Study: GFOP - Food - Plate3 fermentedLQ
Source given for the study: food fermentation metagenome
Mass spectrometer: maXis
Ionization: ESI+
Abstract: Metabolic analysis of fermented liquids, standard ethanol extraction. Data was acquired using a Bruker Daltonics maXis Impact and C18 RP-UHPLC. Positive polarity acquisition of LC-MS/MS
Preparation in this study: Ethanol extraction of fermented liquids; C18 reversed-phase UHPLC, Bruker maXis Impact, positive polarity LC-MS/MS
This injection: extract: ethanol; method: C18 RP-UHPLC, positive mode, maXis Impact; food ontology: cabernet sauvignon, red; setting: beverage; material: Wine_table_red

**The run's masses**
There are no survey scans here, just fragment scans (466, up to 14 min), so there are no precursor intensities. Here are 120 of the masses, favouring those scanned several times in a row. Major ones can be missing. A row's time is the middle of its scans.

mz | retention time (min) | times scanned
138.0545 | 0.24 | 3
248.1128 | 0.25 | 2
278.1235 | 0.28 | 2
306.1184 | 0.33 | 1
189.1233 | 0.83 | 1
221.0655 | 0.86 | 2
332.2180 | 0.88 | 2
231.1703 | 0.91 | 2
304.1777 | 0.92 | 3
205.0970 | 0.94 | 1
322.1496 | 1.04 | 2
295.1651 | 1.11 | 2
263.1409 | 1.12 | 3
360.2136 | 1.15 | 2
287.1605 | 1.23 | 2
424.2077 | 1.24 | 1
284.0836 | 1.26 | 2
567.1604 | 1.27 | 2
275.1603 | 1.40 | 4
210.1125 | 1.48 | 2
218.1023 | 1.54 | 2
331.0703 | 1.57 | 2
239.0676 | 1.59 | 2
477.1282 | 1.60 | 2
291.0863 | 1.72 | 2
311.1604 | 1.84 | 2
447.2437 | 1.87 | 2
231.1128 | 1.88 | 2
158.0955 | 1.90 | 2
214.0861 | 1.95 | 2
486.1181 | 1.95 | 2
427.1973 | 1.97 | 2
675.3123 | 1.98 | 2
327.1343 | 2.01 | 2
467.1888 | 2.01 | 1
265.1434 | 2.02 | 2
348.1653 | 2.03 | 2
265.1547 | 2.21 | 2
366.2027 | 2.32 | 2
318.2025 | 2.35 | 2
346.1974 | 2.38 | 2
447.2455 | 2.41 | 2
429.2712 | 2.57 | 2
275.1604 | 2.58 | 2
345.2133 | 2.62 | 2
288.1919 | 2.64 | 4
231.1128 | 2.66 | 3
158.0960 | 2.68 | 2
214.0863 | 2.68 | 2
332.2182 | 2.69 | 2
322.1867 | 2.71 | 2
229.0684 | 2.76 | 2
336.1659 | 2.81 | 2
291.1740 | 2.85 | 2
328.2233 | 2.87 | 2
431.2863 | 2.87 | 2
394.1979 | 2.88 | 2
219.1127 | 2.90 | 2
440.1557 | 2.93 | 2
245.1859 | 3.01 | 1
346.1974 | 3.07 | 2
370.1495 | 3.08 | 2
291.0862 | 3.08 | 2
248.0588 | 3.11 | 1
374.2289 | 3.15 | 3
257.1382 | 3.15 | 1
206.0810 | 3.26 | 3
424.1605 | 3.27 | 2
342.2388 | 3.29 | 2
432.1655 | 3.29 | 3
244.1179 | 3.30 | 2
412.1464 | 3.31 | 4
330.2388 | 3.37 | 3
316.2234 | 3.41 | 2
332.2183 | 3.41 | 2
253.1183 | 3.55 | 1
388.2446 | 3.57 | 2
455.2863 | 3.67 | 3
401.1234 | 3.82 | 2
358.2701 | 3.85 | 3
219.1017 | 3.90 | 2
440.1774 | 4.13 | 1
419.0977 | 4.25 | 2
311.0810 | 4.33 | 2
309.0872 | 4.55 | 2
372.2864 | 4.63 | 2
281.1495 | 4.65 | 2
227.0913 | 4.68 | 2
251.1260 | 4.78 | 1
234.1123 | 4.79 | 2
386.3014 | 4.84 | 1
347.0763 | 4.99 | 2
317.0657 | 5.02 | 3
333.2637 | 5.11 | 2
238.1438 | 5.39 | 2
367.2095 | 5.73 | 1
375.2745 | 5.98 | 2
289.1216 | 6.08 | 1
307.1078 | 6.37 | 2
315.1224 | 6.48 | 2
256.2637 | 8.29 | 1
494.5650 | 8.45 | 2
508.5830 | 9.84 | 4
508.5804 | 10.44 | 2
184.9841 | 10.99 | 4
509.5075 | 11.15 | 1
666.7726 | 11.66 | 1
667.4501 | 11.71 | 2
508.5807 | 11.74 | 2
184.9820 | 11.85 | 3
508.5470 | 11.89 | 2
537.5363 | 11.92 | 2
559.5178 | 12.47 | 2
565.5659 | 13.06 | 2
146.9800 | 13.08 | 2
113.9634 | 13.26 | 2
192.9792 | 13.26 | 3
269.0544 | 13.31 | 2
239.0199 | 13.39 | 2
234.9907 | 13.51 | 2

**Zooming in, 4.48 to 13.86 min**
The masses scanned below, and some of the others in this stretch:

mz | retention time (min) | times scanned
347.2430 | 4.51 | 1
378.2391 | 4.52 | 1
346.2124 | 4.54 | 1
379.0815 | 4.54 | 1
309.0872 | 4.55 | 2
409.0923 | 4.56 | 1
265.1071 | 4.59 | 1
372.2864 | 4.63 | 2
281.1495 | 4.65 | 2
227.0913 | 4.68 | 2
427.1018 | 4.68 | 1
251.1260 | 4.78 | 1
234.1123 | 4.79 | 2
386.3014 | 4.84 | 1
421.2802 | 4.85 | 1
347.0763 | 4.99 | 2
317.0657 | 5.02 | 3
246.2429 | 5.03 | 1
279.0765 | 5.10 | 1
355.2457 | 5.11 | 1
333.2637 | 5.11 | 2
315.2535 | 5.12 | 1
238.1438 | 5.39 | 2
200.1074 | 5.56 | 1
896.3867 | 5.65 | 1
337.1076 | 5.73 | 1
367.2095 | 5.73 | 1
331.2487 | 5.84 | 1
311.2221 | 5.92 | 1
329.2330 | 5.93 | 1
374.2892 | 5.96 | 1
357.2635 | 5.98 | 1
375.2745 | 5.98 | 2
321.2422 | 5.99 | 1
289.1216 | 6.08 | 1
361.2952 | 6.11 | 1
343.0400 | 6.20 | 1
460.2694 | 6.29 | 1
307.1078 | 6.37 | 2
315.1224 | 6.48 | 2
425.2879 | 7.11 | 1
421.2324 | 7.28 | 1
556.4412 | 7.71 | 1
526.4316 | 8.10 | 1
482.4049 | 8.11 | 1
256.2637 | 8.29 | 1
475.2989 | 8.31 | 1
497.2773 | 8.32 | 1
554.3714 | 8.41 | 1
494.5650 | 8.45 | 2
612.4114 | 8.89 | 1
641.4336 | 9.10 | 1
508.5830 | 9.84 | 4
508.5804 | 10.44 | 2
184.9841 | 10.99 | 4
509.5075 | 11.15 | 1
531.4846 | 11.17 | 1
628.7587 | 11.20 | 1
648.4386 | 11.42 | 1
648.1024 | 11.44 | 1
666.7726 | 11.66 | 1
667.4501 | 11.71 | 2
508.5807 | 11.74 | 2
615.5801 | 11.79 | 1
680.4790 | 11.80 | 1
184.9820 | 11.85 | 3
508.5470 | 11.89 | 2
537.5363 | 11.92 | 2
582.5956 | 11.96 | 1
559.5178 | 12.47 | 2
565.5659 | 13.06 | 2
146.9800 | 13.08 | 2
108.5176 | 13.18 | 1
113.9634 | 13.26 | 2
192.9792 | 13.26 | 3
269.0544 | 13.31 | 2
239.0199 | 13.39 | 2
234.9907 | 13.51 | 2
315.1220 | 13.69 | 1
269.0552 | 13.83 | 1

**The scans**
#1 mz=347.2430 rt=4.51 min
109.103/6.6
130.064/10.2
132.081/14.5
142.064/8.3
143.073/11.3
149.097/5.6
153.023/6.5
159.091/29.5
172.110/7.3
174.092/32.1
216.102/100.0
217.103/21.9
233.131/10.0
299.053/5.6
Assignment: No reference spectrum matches. No formula scored well. Low-mass fragments fit 159.091 C10H11N2+, 130.064 C9H8N+. Commonly read as 159.091 (tryptophan immonium), though other structures fit.

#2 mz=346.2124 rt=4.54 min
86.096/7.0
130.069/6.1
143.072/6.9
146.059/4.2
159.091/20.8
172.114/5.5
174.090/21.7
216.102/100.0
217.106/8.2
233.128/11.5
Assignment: Assigned product ions: 233.128 C13H17N2O2+, 216.102 C13H14NO2+, 159.091 C10H11N2+, 86.096 C5H12N+. [M+H]+ of C19H27N3O3; a weak lead is CCOC(=O)C(Cc1c[nH]c2ccccc12)NC(=O)C(N)CC(C)C or something close to it. Confidence 0.64. Class: Carboxylic acids and derivatives.

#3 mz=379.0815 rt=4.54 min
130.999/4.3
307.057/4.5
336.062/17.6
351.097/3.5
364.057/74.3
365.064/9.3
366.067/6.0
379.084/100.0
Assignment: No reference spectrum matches. Tentative formulas, best first: C21H15O7+ 0.72. If right, neutral C21H14O7, [M+H]+.

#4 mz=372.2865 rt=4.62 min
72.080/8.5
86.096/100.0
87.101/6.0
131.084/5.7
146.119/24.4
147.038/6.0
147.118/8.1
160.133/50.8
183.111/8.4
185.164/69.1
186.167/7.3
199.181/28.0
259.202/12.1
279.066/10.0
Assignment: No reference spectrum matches. No formula scored well. Low-mass fragments fit 160.133 C8H18NO2+, 86.096 C5H12N+. Commonly read as 86.096 (leucine or isoleucine immonium), though other structures fit.

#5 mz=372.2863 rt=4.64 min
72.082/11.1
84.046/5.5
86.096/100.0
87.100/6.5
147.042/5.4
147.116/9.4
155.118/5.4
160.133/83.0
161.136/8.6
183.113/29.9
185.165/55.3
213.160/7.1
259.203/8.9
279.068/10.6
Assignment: Assigned product ions: 185.165 C10H21N2O+, 183.113 C9H15N2O2+, 160.133 C8H18NO2+, 86.096 C5H12N+. C19H38N3O4+; most likely C19H37N3O4 as [M+H]+. No structure assigned. Confidence 0.94. Class: Polypeptides.

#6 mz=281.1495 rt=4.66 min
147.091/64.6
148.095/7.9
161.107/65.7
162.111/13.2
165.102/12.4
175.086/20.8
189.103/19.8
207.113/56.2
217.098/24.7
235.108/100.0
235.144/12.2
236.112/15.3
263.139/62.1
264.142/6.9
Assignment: C14H21N2O4+; most likely C14H20N2O4 as [M+H]+. No structure assigned. Confidence 0.99.

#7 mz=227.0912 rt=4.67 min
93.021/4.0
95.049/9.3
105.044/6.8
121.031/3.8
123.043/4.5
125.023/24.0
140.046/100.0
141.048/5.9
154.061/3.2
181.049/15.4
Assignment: [M+H]+ of C11H14O5; best candidate, uncertain: ethyl 4-hydroxy-3,5-dimethoxybenzoate, CCOC(=O)c1cc(OC)c(O)c(OC)c1. Confidence 0.66.
Possible structures for C11H14O5 [M+H]+ (probability):
ethyl 4-hydroxy-3,5-dimethoxybenzoate, CCOC(=O)c1cc(OC)c(O)c(OC)c1 0.66
COc1cc(C(=O)CCO)cc(OC)c1O 0.08
something else 0.26

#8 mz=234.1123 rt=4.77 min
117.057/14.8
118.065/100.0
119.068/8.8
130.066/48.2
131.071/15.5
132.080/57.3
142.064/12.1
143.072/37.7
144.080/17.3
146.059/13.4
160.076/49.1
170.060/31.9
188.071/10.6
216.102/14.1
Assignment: Assigned product ions: 170.060 C11H8NO+, 160.076 C10H10NO+, 144.080 C10H10N+, 132.080 C9H10N+, 130.066 C9H8N+, 118.065 C8H8N+. C13H16NO3+; most likely C13H15NO3 as [M+H]+. No structure assigned. Confidence 1.00. Class: Indoles and derivatives.
Possible structures for C13H15NO3 [M+H]+ (probability):
ethyl 2-hydroxy-3-(1H-indol-2-yl)propanoate, CCOC(=O)C(O)Cc1cc2ccccc2[nH]1 0.17
ethyl 2-hydroxy-3-(1H-indol-3-yl)propanoate, CCOC(=O)C(O)Cc1c[nH]c2ccccc12 (in silico) 0.12
something else 0.71

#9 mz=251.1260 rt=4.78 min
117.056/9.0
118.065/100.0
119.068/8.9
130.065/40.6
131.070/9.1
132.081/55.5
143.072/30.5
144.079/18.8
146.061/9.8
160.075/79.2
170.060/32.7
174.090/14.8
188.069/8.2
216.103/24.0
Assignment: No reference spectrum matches. No formula scored well. Low-mass fragments fit 132.081 C9H10N+, 130.065 C9H8N+, 118.065 C8H8N+. Commonly read as 130.065 (indole methylene), though other structures fit.

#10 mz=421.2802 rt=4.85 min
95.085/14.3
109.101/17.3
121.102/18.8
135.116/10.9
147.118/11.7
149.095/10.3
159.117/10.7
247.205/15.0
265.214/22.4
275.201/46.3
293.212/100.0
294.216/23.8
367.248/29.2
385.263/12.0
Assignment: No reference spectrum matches. No formula scored well. Mass differences fit 3 H2O to 367.248. Low-mass fragments fit 159.117 C12H15+, 135.116 C10H15+, 109.101 C8H13+.

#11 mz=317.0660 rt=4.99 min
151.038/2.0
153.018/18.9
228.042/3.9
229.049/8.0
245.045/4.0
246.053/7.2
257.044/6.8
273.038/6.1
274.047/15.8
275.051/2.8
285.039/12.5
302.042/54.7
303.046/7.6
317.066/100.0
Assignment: Ion formula C16H13O7+; adduct and structure open. Confidence 1.00. Class: Flavonoids.

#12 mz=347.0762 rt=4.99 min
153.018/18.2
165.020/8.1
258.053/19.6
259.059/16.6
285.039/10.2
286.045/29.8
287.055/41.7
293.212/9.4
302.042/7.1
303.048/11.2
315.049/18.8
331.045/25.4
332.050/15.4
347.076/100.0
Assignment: [M+H]+ of C17H14O8: Syringetin, COc1cc(-c2oc3cc(O)cc(O)c3c(=O)c2O)cc(OC)c1O, or an isomer much like it. Confidence 0.99.
Possible structures for C17H14O8 [M+H]+ (probability):
Syringetin, COc1cc(-c2oc3cc(O)cc(O)c3c(=O)c2O)cc(OC)c1O 0.21
something else 0.79

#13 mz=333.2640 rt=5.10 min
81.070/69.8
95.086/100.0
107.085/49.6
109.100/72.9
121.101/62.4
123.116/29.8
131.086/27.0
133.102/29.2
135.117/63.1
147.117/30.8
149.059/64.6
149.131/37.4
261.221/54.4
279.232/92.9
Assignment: Peaks explained: 279.232 C18H31O2+, 95.086 C7H11+. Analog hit: 8-hydroxy-8-(3-octyloxiran-2-yl)octanoic acid | CCCCCCCCC1OC1C(O)CCCCCCC(=O)O | [M+H]+ | delta +18.0106 | +H2O. That gives C18H37O5+. The scaffold is a hypothesis.

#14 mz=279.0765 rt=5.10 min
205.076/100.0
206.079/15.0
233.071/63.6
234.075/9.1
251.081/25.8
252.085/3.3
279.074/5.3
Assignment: C16H11N2O3+; most likely C16H10N2O3 as [M+H]+. No structure assigned. Confidence 0.99.
Possible structures for C16H10N2O3 [M+H]+ (probability):
1-(furan-3-yl)-9H-pyrido[3,4-b]indole-3-carboxylic acid, O=C(O)c1cc2c([nH]c3ccccc32)c(-c2ccoc2)n1 0.17
Dehydroxymethylflazine, O=C(O)c1cc2c([nH]c3ccccc32)c(-c2ccco2)n1 0.15
something else 0.68

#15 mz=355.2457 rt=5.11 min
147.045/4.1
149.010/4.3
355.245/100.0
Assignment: Ion formula C18H36NaO5+; adduct and structure open. This ion alone may not settle the call.

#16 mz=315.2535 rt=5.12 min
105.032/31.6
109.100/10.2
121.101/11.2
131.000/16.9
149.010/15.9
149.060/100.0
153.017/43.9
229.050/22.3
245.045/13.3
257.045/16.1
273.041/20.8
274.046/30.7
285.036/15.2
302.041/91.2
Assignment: Ion formula probably C18H35O4+. This ion alone may not settle the call. Much of the strong signal is not assigned to this ion.

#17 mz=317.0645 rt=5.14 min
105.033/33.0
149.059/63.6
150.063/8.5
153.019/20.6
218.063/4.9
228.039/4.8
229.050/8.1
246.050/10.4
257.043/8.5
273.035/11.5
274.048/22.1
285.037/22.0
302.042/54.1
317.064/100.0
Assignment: Ion formula C16H13O7+; adduct and structure open. Confidence 1.00. Class: Flavonoids.

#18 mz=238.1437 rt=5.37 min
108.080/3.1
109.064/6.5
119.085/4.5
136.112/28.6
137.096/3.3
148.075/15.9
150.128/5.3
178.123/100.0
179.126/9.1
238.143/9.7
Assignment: Fragment formulas: 178.123 C11H16NO+, 136.112 C9H14N+. C13H20NO3+; most likely C13H19NO3 as [M+H]+. No structure assigned. Confidence 0.86.

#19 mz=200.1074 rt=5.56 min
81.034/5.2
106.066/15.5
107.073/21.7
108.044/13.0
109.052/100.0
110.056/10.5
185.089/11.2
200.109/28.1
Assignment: [M+H]+ of C13H13NO; a weak lead is 3-(4-methylanilino)phenol, Cc1ccc(Nc2cccc(O)c2)cc1 or something close to it. Confidence 0.50. Class: Benzene and substituted derivatives.

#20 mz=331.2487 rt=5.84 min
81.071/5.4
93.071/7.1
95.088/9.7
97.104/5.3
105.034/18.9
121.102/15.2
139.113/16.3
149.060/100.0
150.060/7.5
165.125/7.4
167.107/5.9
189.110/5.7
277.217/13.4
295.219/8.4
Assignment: Ion formula probably C18H35O5+. This ion alone may not settle the call. Confidence 0.81.

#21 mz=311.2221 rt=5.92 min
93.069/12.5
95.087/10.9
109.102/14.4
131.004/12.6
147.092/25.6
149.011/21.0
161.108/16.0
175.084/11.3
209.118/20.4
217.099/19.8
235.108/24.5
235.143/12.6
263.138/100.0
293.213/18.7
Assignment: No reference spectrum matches. No formula scored well. Low-mass fragments fit 147.092 C9H11N2+.

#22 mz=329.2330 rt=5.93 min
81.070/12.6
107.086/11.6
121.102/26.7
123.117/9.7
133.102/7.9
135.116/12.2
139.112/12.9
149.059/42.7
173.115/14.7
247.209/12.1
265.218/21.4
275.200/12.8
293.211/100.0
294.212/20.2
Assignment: Fragments: 293.211 C18H29O3+, 149.059 C9H9O2+, 121.102 C9H13+. Ion formula C18H33O5+; adduct and structure open. Confidence 1.00. Class: Fatty Acyls.

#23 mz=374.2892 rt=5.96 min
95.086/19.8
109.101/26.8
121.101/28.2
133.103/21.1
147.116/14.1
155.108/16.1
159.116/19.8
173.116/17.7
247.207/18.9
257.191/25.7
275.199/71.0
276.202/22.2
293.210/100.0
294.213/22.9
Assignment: C20H40NO5+; most likely C20H36O5 as [M+NH4]+. No structure assigned. Confidence 0.89.

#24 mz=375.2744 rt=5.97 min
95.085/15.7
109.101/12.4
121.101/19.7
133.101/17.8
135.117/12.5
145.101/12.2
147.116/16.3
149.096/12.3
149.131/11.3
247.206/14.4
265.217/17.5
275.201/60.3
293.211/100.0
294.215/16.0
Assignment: C20H39O6+; most likely C20H38O6 as [M+H]+. No structure assigned. Confidence 0.97.
Possible structures for C20H38O6 [M+H]+ (probability):
Dimethyl (+/-)-phloionate, COC(=O)CCCCCCCC(O)C(O)CCCCCCCC(=O)OC 0.12
CCOC(=O)CCCCCCCC(O)C(O)CCCCCCCC(=O)O (in silico) 0.06
something else 0.82

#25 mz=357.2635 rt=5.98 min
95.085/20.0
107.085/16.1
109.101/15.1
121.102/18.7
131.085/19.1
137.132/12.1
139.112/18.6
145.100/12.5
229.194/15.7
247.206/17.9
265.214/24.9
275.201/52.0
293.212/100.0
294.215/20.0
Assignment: Elutes with scan 23, and together they fit one molecule, C20H36O5, as [M+NH4]+ there and [M+H]+ here. So this ion is probably C20H37O5+.
Possible structures for C20H36O5 [M+H]+ (probability):
dimethyl 9-oxooctadecanedioate, COC(=O)CCCCCCCCC(=O)CCCCCCCC(=O)OC 0.09
CCOC(=O)CCCCCCCC(=O)CCCCCCCCC(=O)O (in silico) 0.06
something else 0.85

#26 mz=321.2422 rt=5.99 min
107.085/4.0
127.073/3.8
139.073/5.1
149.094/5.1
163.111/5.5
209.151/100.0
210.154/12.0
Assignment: Ion formula probably C20H33O3+. Much of the strong signal is not assigned to this ion.

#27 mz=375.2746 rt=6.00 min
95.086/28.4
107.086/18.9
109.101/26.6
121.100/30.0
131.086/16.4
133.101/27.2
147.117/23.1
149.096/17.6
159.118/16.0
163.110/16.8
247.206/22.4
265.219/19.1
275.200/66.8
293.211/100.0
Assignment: C20H39O6+; most likely C20H38O6 as [M+H]+. No structure assigned. Confidence 0.97. Class: Fatty Acyls.
Possible structures for C20H38O6 [M+H]+ (probability):
Dimethyl (+/-)-phloionate, COC(=O)CCCCCCCC(O)C(O)CCCCCCCC(=O)OC 0.12
CCOC(=O)CCCCCCCC(O)C(O)CCCCCCCC(=O)O (in silico) 0.06
something else 0.82

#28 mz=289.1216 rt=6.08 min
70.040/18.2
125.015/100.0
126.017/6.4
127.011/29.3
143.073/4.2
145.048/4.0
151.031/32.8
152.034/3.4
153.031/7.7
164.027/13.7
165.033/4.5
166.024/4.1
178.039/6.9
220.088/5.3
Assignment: Best structure, with high confidence: Myclobutanil, CCCCC(C#N)(Cn1cncn1)c1ccc(Cl)cc1 (C15H17ClN4, [M+H]+). Confidence 0.98.
Possible structures for C15H17ClN4 [M+H]+ (probability):
Myclobutanil, CCCCC(C#N)(Cn1cncn1)c1ccc(Cl)cc1 0.98
something else 0.02

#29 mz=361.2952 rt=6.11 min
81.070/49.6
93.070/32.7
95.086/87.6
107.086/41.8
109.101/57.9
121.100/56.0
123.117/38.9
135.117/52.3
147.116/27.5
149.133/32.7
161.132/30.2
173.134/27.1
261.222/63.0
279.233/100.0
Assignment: C20H41O5+; most likely C20H40O5 as [M+H]+. No structure assigned. Confidence 0.97. Class: Fatty Acyls.

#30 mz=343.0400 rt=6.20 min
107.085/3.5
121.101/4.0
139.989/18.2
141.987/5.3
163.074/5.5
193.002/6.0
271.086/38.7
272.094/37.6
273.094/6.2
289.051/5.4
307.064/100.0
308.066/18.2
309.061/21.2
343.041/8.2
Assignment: Assigned product ions: 307.064 C18H12ClN2O+, 139.989 C6H3ClNO+. Best structure, with high confidence: Boscalid, O=C(Nc1ccccc1-c1ccc(Cl)cc1)c1cccnc1Cl (C18H12Cl2N2O, [M+H]+). Confidence 0.90.
Possible structures for C18H12Cl2N2O [M+H]+ (probability):
Boscalid, O=C(Nc1ccccc1-c1ccc(Cl)cc1)c1cccnc1Cl 0.90
something else 0.10

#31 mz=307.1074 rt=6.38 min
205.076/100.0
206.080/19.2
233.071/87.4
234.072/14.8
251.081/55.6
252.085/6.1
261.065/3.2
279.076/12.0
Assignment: Assigned product ions: 279.076 C16H11N2O3+, 251.081 C15H11N2O2+, 233.071 C15H9N2O+, 205.076 C14H9N2+. C18H15N2O3+; most likely C18H14N2O3 as [M+H]+. No structure assigned. Confidence 0.88.

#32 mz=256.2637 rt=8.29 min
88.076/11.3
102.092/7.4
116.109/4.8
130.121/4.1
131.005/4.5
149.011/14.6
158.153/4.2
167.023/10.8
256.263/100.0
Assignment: Ion formula probably C16H34NO+. The call may need more than this one scan.

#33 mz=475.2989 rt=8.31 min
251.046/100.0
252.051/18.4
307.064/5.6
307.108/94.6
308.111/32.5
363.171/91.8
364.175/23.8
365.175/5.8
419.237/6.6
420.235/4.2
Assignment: Assigned ions: 307.108 C16H20O4P+, 251.046 C12H12O4P+. C28H44O4P+; most likely C28H43O4P as [M+H]+. No structure assigned. Confidence 0.90. Class: Organic phosphoric acids and derivatives.

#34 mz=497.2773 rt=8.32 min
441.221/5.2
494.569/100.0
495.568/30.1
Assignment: Ion formula C28H43NaO4P+; adduct and structure open. This ion alone may not settle the call. Much of the strong signal is not assigned to this ion.

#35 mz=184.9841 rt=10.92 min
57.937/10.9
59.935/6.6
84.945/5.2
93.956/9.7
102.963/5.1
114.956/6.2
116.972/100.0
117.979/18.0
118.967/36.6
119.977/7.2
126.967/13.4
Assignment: Reads as inorganic or metal-containing ion. Confidence 0.80.

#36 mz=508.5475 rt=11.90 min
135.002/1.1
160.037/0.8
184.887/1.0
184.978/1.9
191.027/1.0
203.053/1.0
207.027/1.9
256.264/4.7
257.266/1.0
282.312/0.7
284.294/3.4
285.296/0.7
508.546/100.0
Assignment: Ion formula C34H70NO+; adduct and structure open. A better scan would help confirm this.

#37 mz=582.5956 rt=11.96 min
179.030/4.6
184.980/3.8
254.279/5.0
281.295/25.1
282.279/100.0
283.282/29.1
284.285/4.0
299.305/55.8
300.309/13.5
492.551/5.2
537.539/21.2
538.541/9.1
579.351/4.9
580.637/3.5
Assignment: Fragment formulas: 492.551 C34H70N+, 299.305 C18H39N2O+, 282.279 C18H36NO+, 281.295 C18H37N2+. Likely N-[2-(hexadecanoylamino)ethyl]octadecanamide, CCCCCCCCCCCCCCCCCC(=O)NCCNC(=O)CCCCCCCCCCCCCCC or a close isomer (C36H72N2O2, [M+NH4]+). Confidence 0.70.

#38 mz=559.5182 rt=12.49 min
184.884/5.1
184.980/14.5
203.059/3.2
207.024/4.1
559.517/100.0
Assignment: Reads as inorganic or metal-containing ion. Confidence 0.65.

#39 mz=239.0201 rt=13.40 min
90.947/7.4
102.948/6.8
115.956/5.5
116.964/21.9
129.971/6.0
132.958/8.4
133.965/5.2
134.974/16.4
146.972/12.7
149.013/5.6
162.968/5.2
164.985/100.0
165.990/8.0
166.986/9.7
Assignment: Reads as inorganic or metal-containing ion. Confidence 0.80.

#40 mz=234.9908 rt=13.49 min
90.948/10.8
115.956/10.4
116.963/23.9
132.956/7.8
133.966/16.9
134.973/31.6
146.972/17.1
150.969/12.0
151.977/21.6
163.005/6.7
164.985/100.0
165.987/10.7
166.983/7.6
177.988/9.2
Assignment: Reads as inorganic or metal-containing ion. Confidence 0.80.

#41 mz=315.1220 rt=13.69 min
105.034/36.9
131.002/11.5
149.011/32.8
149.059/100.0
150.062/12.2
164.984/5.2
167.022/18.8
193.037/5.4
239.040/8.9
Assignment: Fragments: 149.059 C9H9O2+, 105.034 C7H5O+. [M+H]+ of C18H18O5: Diethylene glycol dibenzoate, O=C(OCCOCCOC(=O)c1ccccc1)c1ccccc1, or an isomer much like it. Confidence 0.94.
Possible structures for C18H18O5 [M+H]+ (probability):
Diethylene glycol dibenzoate, O=C(OCCOCCOC(=O)c1ccccc1)c1ccccc1 0.41
something else 0.59

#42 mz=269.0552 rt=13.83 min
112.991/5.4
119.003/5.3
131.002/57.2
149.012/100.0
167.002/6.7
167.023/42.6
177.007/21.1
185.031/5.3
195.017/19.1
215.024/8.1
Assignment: Reads as metal adduct ion. Confidence 0.70.

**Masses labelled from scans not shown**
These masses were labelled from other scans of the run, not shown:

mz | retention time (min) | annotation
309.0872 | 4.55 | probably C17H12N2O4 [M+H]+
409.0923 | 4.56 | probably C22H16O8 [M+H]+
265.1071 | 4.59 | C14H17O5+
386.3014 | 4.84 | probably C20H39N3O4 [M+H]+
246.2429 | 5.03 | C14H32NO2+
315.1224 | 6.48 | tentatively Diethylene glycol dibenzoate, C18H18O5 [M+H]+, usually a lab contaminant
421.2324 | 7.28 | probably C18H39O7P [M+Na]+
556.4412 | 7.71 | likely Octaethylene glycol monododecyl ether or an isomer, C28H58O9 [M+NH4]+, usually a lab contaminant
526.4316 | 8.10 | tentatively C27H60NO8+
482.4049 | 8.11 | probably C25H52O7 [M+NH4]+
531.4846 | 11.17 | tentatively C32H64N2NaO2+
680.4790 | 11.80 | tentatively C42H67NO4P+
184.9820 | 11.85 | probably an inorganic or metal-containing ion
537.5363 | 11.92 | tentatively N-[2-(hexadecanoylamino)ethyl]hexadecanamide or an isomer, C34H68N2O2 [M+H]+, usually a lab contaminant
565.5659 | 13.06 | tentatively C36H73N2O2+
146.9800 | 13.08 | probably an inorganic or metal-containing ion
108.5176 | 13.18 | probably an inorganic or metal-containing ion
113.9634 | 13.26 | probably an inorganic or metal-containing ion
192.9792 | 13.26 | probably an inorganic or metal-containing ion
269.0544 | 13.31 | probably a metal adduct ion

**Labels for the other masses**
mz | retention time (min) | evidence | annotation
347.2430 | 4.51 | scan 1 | no label
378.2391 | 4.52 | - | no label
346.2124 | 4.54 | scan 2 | tentatively CCOC(=O)C(Cc1c[nH]c2ccccc12)NC(=O)C(N)CC(C)C or an isomer, C19H27N3O3 [M+H]+
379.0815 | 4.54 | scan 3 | no label
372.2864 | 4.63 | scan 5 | probably C19H37N3O4 [M+H]+
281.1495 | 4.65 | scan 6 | probably C14H20N2O4 [M+H]+
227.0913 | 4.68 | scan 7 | tentatively ethyl 4-hydroxy-3,5-dimethoxybenzoate, C11H14O5 [M+H]+
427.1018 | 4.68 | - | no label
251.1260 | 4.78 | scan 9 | no label
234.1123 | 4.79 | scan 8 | probably C13H15NO3 [M+H]+
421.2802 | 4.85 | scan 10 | no label
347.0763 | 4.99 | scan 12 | Syringetin or an isomer, C17H14O8 [M+H]+
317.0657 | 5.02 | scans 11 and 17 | C16H13O7+
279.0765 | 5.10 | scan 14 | probably C16H10N2O3 [M+H]+
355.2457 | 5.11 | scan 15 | probably C18H36NaO5+
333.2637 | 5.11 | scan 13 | C18H37O5+
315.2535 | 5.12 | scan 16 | tentatively C18H35O4+ (the spectrum may be mixed)
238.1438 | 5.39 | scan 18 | probably C13H19NO3 [M+H]+
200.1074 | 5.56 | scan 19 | tentatively 3-(4-methylanilino)phenol or an isomer, C13H13NO [M+H]+
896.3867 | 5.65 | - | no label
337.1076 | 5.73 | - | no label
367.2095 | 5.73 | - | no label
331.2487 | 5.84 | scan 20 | tentatively C18H35O5+
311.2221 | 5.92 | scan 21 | no label
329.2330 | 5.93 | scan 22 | C18H33O5+
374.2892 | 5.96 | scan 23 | probably C20H36O5 [M+NH4]+
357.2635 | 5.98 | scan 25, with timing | probably [M+H]+ of the molecule that gives 374.2892 (C20H36O5)
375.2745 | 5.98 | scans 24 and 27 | probably C20H38O6 [M+H]+
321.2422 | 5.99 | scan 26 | tentatively C20H33O3+ (the spectrum may be mixed)
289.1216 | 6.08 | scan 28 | Myclobutanil, C15H17ClN4 [M+H]+
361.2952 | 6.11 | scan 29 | probably C20H40O5 [M+H]+
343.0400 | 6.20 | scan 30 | Boscalid, C18H12Cl2N2O [M+H]+
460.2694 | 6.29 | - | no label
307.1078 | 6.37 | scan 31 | probably C18H14N2O3 [M+H]+
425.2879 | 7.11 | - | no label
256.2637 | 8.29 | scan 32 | tentatively C16H34NO+
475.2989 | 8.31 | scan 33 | probably C28H43O4P [M+H]+
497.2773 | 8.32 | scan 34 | probably C28H43NaO4P+ (the spectrum may be mixed)
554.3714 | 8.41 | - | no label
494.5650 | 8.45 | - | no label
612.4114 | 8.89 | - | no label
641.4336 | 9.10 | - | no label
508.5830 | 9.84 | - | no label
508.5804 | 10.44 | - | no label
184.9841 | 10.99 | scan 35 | probably an inorganic or metal-containing ion
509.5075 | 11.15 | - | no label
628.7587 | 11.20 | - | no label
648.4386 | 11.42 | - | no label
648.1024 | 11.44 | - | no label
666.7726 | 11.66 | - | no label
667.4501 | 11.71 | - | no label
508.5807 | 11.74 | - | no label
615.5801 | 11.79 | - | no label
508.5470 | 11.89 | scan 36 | probably C34H70NO+
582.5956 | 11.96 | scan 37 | likely N-[2-(hexadecanoylamino)ethyl]octadecanamide or an isomer, C36H72N2O2 [M+NH4]+, usually a lab contaminant
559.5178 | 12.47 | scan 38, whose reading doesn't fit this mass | no label
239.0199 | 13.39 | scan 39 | probably an inorganic or metal-containing ion
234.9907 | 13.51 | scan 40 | probably an inorganic or metal-containing ion
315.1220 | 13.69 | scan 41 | Diethylene glycol dibenzoate or an isomer, C18H18O5 [M+H]+, usually a lab contaminant
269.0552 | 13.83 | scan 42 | probably a metal adduct ion

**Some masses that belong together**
- At 5.96 min, 2 masses probably come from one molecule, C20H36O5: 374.2892 [M+NH4]+ and 357.2635 [M+H]+.